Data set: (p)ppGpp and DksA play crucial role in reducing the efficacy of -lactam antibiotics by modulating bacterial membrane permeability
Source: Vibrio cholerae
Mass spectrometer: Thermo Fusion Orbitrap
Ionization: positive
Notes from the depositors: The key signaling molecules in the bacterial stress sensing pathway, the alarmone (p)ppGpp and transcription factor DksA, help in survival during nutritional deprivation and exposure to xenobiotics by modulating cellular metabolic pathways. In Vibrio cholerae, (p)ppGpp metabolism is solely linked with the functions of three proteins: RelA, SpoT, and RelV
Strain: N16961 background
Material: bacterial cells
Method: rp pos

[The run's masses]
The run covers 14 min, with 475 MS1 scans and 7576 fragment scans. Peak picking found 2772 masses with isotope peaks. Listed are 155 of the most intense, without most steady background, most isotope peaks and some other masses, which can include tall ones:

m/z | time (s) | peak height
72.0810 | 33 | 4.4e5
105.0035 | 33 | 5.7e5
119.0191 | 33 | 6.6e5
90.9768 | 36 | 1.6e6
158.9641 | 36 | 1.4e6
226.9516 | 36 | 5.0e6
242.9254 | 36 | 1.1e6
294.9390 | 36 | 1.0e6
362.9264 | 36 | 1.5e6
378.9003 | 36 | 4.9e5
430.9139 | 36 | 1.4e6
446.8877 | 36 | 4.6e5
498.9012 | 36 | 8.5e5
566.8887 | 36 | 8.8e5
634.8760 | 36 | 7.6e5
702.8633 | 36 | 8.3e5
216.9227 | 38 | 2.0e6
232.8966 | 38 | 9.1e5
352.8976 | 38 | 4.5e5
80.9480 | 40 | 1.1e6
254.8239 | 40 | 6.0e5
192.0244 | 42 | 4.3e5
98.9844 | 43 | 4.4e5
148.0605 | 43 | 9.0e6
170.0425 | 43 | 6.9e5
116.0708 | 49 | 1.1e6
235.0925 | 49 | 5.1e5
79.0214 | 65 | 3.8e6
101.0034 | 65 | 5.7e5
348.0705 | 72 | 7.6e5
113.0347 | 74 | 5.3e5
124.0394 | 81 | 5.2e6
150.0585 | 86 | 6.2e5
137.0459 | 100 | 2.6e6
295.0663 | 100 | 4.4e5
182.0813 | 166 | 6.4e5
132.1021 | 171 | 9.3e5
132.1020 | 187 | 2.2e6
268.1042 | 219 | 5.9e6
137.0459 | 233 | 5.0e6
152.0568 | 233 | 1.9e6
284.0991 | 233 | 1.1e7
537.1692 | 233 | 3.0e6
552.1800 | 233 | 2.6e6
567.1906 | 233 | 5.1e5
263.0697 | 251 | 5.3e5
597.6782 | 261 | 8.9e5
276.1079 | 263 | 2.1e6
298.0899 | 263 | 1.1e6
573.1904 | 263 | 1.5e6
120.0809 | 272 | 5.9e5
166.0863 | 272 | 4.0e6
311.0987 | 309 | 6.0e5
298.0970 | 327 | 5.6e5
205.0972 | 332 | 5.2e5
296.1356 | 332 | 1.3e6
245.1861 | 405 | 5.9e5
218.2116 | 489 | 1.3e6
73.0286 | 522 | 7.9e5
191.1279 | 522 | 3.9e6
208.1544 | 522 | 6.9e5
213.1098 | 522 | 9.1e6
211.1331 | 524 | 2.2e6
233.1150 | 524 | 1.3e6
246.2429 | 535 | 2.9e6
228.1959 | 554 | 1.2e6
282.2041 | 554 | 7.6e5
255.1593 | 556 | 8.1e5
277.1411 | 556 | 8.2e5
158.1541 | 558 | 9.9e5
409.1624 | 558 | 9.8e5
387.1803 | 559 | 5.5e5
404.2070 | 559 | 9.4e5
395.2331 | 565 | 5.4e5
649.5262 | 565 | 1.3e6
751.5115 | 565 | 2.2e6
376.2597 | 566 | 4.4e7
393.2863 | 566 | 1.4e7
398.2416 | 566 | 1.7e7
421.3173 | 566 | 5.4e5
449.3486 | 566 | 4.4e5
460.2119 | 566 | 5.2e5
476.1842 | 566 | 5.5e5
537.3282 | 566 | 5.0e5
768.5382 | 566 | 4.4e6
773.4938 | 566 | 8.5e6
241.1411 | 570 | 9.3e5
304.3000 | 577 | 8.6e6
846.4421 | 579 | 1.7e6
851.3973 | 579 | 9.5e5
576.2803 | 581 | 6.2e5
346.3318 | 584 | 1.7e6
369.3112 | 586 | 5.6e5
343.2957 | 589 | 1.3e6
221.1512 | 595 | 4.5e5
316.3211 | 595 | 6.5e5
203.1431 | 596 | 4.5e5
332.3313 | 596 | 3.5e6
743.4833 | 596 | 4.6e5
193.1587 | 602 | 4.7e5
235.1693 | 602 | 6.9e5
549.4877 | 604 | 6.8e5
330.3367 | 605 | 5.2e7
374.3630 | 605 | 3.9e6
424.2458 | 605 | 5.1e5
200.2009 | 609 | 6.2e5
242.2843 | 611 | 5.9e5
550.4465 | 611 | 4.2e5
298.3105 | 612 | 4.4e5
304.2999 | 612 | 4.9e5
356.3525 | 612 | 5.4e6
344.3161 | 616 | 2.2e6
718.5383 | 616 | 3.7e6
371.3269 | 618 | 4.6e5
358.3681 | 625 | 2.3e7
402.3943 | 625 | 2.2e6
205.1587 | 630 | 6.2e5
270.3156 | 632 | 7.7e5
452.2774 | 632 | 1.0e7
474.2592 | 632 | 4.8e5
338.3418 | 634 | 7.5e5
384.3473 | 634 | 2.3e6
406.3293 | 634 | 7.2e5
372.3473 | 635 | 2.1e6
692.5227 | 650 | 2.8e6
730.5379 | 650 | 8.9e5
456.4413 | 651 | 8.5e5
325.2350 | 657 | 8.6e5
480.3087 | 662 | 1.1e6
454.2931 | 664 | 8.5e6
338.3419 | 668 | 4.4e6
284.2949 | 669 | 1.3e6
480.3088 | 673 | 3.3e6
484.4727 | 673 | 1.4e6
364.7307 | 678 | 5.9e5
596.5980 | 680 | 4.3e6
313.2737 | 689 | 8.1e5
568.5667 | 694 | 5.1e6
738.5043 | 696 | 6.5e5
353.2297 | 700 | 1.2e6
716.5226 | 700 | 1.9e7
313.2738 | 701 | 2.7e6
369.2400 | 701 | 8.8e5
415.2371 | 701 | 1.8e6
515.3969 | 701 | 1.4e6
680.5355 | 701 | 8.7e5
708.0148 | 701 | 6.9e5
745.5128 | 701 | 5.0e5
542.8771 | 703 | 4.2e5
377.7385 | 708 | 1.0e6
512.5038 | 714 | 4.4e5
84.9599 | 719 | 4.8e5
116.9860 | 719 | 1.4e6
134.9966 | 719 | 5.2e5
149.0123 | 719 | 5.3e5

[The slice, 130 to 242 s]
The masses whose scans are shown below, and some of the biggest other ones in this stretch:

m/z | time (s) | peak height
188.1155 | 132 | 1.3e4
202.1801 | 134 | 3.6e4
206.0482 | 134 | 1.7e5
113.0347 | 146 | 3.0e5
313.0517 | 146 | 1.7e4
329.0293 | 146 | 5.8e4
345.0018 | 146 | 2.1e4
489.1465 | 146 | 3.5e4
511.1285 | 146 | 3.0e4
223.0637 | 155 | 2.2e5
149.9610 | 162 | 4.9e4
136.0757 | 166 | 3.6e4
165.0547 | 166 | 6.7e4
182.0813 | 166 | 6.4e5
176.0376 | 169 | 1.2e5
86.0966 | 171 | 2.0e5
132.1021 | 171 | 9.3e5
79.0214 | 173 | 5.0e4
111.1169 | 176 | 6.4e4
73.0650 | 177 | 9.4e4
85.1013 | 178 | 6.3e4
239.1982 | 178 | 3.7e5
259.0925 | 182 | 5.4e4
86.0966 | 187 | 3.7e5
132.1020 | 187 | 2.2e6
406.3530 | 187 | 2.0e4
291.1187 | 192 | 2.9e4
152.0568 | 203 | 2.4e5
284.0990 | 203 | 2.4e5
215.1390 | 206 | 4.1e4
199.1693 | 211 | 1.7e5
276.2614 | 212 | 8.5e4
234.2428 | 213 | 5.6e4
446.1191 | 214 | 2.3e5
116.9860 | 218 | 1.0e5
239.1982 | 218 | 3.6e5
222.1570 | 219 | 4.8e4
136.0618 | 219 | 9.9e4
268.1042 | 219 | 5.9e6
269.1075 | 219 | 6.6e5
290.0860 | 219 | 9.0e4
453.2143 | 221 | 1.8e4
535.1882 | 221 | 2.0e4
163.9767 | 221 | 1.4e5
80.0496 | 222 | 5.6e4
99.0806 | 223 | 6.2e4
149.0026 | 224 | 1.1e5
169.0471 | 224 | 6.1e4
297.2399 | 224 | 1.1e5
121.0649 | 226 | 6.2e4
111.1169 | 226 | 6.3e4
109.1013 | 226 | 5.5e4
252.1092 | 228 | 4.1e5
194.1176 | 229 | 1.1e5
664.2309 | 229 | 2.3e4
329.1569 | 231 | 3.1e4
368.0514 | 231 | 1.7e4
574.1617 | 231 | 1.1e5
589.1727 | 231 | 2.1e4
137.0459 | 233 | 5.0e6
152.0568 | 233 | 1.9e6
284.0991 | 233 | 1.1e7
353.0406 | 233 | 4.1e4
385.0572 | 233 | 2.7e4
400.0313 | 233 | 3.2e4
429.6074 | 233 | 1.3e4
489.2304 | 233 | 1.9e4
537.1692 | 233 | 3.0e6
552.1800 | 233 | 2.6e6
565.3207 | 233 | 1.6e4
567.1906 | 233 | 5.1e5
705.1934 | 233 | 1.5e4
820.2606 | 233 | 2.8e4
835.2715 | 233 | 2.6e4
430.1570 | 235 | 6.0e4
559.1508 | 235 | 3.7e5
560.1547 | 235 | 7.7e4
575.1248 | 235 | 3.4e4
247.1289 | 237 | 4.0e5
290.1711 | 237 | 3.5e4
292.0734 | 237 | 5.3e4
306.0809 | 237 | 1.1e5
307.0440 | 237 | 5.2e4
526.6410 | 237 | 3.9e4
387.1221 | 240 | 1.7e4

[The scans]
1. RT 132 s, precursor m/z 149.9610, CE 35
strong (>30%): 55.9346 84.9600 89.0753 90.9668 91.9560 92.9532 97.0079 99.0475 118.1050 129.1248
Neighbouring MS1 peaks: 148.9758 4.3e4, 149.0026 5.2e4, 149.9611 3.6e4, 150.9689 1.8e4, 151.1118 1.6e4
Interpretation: Reads as inorganic or metal-containing ion.

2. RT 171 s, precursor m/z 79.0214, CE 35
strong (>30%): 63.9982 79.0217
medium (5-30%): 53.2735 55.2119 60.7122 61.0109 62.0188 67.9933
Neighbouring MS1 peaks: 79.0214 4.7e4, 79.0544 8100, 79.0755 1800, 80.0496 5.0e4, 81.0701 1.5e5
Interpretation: Dimethyl sulfoxide, C[S+](C)[O-]; C2H6OS, [M+H]+. No standard was run.
Possible structures for C2H6OS [M+H]+ (probability): Dimethyl sulfoxide, C[S+](C)[O-] 0.90 | not listed 0.10
Annotated peaks: 61.0109 C2H5S+ (H2O lost) | 79.0217 precursor

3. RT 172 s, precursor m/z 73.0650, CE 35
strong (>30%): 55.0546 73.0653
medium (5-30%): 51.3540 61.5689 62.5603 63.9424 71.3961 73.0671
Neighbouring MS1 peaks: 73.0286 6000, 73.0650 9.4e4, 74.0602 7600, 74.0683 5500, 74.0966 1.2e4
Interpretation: Composition C4H9O+; not identified further.
Possible structures for C4H8O [M+H]+ (probability): 2-methylpropanal, CC(C)C=O 0.11 | Butanone, CCC(C)=O 0.06 | Butanal, CCCC=O 0.03 | not listed 0.80
Annotated peaks: 55.0546 C4H7+ (H2O lost) | 73.0653 precursor

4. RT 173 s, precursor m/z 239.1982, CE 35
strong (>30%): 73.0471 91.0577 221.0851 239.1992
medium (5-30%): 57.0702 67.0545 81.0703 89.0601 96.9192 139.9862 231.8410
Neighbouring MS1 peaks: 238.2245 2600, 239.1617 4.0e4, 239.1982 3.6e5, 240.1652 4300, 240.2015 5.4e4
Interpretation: Reads as siloxane background ion.

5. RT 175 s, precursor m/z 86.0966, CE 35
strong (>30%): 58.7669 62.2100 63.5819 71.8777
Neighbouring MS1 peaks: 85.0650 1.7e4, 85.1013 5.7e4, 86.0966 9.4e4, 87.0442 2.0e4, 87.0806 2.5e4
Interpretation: Composition C5H12N+; not identified further. Possibly formed in the source. Some main peaks are unassigned, so the spectrum may be mixed.

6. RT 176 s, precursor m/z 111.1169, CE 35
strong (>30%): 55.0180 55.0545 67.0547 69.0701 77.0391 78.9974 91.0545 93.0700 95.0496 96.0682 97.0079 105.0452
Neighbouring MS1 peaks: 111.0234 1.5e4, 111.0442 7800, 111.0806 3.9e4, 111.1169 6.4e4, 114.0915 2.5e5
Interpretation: Composition C8H15+; not identified further. Some main peaks are unassigned, so the spectrum may be mixed.

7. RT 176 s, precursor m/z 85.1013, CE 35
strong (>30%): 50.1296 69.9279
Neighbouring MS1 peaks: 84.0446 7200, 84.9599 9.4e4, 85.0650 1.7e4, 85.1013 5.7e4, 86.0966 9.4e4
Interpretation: Ion formula probably C6H13+. A better scan would help confirm this. Some main peaks are unassigned, so the spectrum may be mixed. The spectrum may be mixed.

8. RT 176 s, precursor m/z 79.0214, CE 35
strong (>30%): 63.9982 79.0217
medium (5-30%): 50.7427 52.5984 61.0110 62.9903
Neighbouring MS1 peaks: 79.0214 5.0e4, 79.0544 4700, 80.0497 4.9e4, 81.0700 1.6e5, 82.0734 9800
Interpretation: Dimethyl sulfoxide, C[S+](C)[O-]; C2H6OS, [M+H]+. No standard was run.
Possible structures for C2H6OS [M+H]+ (probability): Dimethyl sulfoxide, C[S+](C)[O-] 0.91 | not listed 0.09
Annotated peaks: 61.0110 C2H5S+ (H2O lost) | 62.9903 CH3OS+ (CH4 lost) | 79.0217 precursor

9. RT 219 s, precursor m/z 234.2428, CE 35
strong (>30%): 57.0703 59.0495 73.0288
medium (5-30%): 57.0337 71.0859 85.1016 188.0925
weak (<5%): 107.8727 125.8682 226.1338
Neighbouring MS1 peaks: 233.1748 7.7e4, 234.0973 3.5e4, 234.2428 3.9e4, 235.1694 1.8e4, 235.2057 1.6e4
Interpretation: C13H32NO2+; most likely C13H28O2 as [M+NH4]+. No structure assigned. Likely class: Organooxygen compounds. The spectrum may be mixed.
Annotated peaks: 57.0337 C3H5O+ | 57.0703 C4H9+ | 59.0495 C3H7O+ | 71.0859 C5H11+ | 85.1016 C6H13+

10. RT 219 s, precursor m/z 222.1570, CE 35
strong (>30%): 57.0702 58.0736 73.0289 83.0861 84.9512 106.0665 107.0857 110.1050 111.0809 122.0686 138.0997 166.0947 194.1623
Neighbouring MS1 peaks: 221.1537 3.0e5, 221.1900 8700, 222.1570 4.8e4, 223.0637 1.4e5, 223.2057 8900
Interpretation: Composition C14H21O2+; not identified further. The selected precursor is its M+1 isotope peak.

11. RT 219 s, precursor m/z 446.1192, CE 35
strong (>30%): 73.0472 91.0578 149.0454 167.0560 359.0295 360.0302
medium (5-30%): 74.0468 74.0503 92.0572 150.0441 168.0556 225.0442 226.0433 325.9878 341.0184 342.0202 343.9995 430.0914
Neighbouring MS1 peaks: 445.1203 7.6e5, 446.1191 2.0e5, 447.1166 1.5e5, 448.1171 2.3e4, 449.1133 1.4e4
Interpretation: Reads as siloxane background ion.

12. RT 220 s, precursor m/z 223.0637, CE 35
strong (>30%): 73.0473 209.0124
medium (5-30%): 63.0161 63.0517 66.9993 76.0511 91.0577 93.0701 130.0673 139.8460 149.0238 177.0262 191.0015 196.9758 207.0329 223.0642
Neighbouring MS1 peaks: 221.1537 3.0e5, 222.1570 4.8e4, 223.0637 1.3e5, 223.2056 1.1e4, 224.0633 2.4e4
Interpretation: Reads as metal adduct ion.

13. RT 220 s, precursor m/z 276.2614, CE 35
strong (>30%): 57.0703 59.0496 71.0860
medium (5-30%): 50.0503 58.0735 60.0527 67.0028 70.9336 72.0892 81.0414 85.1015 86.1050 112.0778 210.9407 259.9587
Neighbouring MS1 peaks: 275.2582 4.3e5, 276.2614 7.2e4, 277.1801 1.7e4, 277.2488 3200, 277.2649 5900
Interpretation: C16H35O3+; most likely C16H34O3 as [M+H]+. No structure assigned. The selected precursor is its M+1 isotope peak.

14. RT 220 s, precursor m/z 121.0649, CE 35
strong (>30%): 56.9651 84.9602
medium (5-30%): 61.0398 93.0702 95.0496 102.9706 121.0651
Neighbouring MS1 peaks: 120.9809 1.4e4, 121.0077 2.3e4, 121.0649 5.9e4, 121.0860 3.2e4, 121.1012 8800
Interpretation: Ion formula probably C8H9O+. The call may need more than this one scan. Some main peaks are unassigned, so the spectrum may be mixed. The spectrum may be mixed.

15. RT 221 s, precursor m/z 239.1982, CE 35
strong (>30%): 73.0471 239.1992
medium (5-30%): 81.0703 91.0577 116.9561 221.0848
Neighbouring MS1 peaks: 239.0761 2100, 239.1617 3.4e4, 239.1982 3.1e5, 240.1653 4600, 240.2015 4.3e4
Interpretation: Reads as siloxane background ion. A better scan would help confirm this.

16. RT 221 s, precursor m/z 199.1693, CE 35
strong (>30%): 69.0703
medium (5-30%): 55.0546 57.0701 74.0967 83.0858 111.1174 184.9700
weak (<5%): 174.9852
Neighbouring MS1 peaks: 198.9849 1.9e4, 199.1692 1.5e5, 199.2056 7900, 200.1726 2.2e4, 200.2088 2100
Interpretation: C12H23O2+; most likely C12H22O2 as [M+H]+. No structure assigned.
Annotated peaks: 55.0546 C4H7+ | 57.0701 C4H9+ | 69.0703 C5H9+ | 83.0858 C6H11+ | 111.1174 C8H15+ (C4H8O2 lost)

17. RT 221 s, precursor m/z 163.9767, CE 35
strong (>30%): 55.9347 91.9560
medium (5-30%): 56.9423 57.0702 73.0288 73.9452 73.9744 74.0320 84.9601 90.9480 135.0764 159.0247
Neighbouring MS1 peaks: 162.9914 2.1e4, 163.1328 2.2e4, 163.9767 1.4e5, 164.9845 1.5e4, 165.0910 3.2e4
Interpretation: Reads as inorganic or metal-containing ion.

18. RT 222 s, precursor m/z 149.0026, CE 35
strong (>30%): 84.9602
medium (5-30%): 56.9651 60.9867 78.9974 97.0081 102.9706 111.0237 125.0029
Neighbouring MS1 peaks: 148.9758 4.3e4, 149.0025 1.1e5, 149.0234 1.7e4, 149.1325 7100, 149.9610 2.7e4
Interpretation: Probably not a sample metabolite as such: calcium adduct ion, CaC5H5N2O+.

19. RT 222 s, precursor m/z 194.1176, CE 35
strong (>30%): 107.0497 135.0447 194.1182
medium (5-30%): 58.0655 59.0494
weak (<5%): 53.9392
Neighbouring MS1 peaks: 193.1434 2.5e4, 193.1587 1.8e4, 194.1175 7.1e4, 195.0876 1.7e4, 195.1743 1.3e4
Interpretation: [M]+ of C11H16NO2; best candidate, uncertain: (4-carboxyphenyl)methyl-trimethylazanium, C[N+](C)(C)Cc1ccc(C(=O)O)cc1.
Possible structures for C11H16NO2 [M]+ (probability): (4-carboxyphenyl)methyl-trimethylazanium, C[N+](C)(C)Cc1ccc(C(=O)O)cc1 0.56 | (3-carboxyphenyl)methyl-trimethylazanium, C[N+](C)(C)Cc1cccc(C(=O)O)c1 0.06 | not listed 0.38
Annotated peaks: 58.0655 C3H8N+ | 59.0494 C3H7O+ | 107.0497 C7H7O+ (C4H9NO lost) | 135.0447 C8H7O2+ (C3H9N lost) | 194.1182 precursor

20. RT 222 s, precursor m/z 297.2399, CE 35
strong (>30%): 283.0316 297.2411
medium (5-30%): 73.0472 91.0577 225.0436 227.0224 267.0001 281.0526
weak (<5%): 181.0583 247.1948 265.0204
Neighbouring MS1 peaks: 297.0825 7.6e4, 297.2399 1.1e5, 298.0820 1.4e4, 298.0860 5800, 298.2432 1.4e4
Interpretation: Composition C16H34NaO3+; not identified further. This ion alone may not settle the call. Some main peaks are unassigned, so the spectrum may be mixed.

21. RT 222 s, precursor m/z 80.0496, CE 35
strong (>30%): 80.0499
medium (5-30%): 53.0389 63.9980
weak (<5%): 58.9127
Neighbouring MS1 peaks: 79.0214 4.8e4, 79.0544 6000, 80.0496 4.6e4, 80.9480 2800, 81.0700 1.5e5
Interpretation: Ion formula probably C5H6N+.

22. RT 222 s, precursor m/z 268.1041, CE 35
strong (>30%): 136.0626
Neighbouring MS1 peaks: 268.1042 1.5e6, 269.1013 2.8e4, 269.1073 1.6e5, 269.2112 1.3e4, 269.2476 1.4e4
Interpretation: C10H14N5O4+; most likely C10H13N5O4 as [M+H]+. No structure assigned. A better scan would help confirm this.
Possible structures for C10H13N5O4 [M+H]+ (probability): Adenosine, Nc1ncnc2c1ncn2C1OC(CO)C(O)C1O 0.31 | 2-(hydroxymethyl)-5-(2-imino-1H-purin-9-yl)oxolane-3,4-diol, N=c1nc2c(c[nH]1)ncn2C1OC(CO)C(O)C1O 0.04 | not listed 0.65
Annotated peaks: 136.0626 C5H6N5+

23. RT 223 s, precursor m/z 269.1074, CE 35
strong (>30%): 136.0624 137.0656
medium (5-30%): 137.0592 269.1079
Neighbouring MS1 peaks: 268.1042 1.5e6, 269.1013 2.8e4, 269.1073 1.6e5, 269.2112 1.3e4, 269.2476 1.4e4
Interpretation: C10H14N5O4+; most likely C10H13N5O4 as [M+H]+. No structure assigned. The selected precursor is its M+1 isotope peak.

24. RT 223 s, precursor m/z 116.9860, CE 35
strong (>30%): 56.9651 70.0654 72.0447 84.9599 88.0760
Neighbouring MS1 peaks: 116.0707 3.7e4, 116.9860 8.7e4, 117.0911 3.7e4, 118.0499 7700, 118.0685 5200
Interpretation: Reads as inorganic or metal-containing ion. A better scan would help confirm this.

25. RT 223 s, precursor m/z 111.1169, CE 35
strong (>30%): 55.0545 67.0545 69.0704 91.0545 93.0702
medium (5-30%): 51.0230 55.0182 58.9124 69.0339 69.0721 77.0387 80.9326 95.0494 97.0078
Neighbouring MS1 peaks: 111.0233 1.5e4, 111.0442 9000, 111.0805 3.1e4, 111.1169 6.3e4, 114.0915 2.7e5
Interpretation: Composition C8H15+; not identified further. Some main peaks are unassigned, so the spectrum may be mixed.

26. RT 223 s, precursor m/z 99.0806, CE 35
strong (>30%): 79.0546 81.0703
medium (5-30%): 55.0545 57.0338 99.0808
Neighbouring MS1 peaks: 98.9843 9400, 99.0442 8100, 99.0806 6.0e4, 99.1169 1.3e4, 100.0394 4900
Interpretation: C6H11O+; most likely C6H10O as [M+H]+. No structure assigned.
Possible structures for C6H10O [M+H]+ (probability): Cyclohexanone, O=C1CCCCC1 0.21 | 3-methylcyclopentanone, CC1CCC(=O)C1 0.08 | 4-hexen-3-one, CC=CC(=O)CC 0.07 | not listed 0.64
Annotated peaks: 55.0545 C4H7+ (C2H4O lost) | 57.0338 C3H5O+ (C3H6 lost) | 81.0703 C6H9+ (H2O lost) | 99.0808 precursor

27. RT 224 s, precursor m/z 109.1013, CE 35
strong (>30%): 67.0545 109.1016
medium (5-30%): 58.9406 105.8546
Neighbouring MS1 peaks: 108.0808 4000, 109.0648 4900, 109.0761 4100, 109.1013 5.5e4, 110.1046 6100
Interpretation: Ion formula probably C8H13+.
Annotated peaks: 67.0545 C5H7+ (C3H6 lost) | 109.1016 precursor

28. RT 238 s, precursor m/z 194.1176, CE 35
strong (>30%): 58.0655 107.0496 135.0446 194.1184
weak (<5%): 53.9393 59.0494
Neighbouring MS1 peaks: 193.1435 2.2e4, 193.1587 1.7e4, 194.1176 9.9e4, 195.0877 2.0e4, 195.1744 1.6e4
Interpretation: [M]+ of C11H16NO2; best candidate, uncertain: (4-carboxyphenyl)methyl-trimethylazanium, C[N+](C)(C)Cc1ccc(C(=O)O)cc1.
Possible structures for C11H16NO2 [M]+ (probability): (4-carboxyphenyl)methyl-trimethylazanium, C[N+](C)(C)Cc1ccc(C(=O)O)cc1 0.56 | (3-carboxyphenyl)methyl-trimethylazanium, C[N+](C)(C)Cc1cccc(C(=O)O)c1 0.06 | not listed 0.38
Annotated peaks: 58.0655 C3H8N+ | 59.0494 C3H7O+ | 107.0496 C7H7O+ (C4H9NO lost) | 135.0446 C8H7O2+ (C3H9N lost) | 194.1184 precursor

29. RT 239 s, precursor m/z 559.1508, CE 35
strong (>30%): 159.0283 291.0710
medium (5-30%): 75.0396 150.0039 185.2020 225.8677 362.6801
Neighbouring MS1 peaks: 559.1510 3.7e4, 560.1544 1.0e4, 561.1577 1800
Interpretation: Ion formula probably C20H24N8NaO10+. This ion alone may not settle the call.
Annotated peaks: 159.0283 C5H4N4NaO+

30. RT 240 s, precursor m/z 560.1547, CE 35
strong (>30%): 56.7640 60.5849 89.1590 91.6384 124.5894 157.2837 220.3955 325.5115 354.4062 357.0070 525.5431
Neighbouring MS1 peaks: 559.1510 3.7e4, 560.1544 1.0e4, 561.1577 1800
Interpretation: Composition C20H24N8NaO10+; not identified further. The selected precursor is its M+1 isotope peak.

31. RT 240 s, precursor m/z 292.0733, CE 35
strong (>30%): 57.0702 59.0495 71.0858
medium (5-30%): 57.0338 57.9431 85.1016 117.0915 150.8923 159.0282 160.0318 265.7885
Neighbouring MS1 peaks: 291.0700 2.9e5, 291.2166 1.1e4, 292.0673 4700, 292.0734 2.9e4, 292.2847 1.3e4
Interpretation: C10H12N4NaO5+; most likely C10H12N4O5 as [M+Na]+. No structure assigned. The selected precursor is its M+1 isotope peak.

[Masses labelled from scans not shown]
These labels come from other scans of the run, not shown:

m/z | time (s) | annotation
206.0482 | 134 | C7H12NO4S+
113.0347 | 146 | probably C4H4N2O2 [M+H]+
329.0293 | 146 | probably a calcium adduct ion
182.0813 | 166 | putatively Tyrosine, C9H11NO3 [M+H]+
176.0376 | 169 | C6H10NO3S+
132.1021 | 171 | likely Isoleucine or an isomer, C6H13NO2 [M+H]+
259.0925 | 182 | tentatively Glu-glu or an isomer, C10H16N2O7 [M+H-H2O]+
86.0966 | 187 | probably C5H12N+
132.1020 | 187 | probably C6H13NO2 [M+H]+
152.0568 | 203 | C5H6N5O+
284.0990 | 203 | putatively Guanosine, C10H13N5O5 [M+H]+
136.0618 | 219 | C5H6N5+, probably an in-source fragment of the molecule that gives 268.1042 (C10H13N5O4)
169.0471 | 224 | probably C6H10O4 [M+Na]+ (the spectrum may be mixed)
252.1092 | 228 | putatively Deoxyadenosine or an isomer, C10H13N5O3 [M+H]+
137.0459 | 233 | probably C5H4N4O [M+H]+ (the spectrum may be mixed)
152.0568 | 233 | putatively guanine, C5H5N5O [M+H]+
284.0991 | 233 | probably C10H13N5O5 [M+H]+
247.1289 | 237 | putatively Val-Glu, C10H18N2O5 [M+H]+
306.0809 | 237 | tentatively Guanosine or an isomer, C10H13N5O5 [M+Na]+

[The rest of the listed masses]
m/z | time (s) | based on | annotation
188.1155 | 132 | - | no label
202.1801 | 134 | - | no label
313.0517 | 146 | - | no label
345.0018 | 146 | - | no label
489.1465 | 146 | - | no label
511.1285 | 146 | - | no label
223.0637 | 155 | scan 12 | probably a metal adduct ion
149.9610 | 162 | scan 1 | probably an inorganic or metal-containing ion
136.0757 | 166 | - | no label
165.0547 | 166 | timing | probably [M+H-NH3]+ of the molecule that gives 182.0813 (putatively Tyrosine)
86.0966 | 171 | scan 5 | probably C5H12N+ (the spectrum may be mixed)
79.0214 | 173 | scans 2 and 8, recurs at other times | Dimethyl sulfoxide, C2H6OS [M+H]+, usually a lab contaminant (perhaps background, or a peak's tail)
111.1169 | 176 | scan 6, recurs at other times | probably C8H15+ (the spectrum may be mixed) (perhaps background, or a peak's tail)
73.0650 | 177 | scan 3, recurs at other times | C4H9O+ (perhaps background, or a peak's tail)
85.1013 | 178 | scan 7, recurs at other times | tentatively C6H13+ (the spectrum may be mixed) (perhaps background, or a peak's tail)
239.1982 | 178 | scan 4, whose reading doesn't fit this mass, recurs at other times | no label (perhaps background, or a peak's tail)
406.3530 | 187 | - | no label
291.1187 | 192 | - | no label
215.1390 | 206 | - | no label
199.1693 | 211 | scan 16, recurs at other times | probably C12H22O2 [M+H]+ (perhaps background, or a peak's tail)
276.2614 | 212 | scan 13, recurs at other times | perhaps an isotope peak of C16H35O3+ (perhaps background, or a peak's tail)
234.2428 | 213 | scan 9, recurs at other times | probably C13H28O2 [M+NH4]+ (the spectrum may be mixed) (perhaps background, or a peak's tail)
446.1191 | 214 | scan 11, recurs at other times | probably a siloxane background ion (perhaps background, or a peak's tail)
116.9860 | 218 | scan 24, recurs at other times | probably an inorganic or metal-containing ion (perhaps background, or a peak's tail)
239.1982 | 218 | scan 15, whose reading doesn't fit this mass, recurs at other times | no label (perhaps background, or a peak's tail)
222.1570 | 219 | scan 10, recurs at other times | perhaps an isotope peak of C14H21O2+ (perhaps background, or a peak's tail)
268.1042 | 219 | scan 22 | probably C10H13N5O4 [M+H]+
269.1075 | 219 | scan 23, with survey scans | probably an isotope peak of 268.1042
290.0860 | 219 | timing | probably [M+Na]+ of the molecule that gives 268.1042 (C10H13N5O4)
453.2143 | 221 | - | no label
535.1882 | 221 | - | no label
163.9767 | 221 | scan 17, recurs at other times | probably an inorganic or metal-containing ion (perhaps background, or a peak's tail)
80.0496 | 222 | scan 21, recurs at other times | tentatively C5H6N+ (perhaps background, or a peak's tail)
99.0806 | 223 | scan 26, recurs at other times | probably C6H10O [M+H]+ (perhaps background, or a peak's tail)
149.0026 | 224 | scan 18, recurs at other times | probably a calcium adduct ion (perhaps background, or a peak's tail)
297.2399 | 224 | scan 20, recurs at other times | probably C16H34NaO3+ (the spectrum may be mixed) (perhaps background, or a peak's tail)
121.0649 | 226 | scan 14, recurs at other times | tentatively C8H9O+ (the spectrum may be mixed) (perhaps background, or a peak's tail)
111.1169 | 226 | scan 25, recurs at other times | probably C8H15+ (the spectrum may be mixed) (perhaps background, or a peak's tail)
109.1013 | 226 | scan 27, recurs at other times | tentatively C8H13+ (perhaps background, or a peak's tail)
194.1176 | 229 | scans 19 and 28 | tentatively (4-carboxyphenyl)methyl-trimethylazanium, C11H16NO2 [M]+, usually a lab contaminant
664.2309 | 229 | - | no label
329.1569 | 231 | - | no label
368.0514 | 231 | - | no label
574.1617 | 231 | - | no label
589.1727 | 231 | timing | probably [2M+Na]+ of the molecule that gives 284.0991 (C10H13N5O5)
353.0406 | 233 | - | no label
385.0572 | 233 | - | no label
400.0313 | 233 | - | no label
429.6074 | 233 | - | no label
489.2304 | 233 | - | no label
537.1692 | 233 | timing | probably [M+H]+ of the molecule that gives 559.1508 (tentatively C20H24N8O10)
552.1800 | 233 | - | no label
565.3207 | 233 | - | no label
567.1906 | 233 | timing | probably [2M+H]+ of the molecule that gives 284.0991 (C10H13N5O5)
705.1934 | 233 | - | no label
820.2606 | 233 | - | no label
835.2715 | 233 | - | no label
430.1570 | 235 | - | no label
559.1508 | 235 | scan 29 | tentatively C20H24N8NaO10+, which with 537.1692 and 575.1248 fits [M+Na]+ of C20H24N8O10
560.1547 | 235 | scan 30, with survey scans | probably an isotope peak of 559.1508
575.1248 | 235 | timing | probably [M+K]+ of the molecule that gives 559.1508 (tentatively C20H24N8O10)
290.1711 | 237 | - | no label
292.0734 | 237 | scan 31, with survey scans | probably an isotope peak of 291.0700
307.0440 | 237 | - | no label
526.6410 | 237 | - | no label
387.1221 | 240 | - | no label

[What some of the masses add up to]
- At 166 s, 2 masses probably come from one molecule, putatively Tyrosine (C9H11NO3): 182.0813 [M+H]+ and 165.0547 [M+H-NH3]+.
- At 219 s, 3 masses probably come from one molecule, C10H13N5O4: 268.1042 [M+H]+, 290.0860 [M+Na]+ and 136.0618 fragment.
- At 233 s, 3 masses probably come from one molecule, C10H13N5O5: 284.0991 [M+H]+, 567.1906 [2M+H]+ and 589.1727 [2M+Na]+.
- At 235 s, 3 masses probably come from one molecule, C20H24N8O10: 559.1508 [M+Na]+, 537.1692 [M+H]+ and 575.1248 [M+K]+.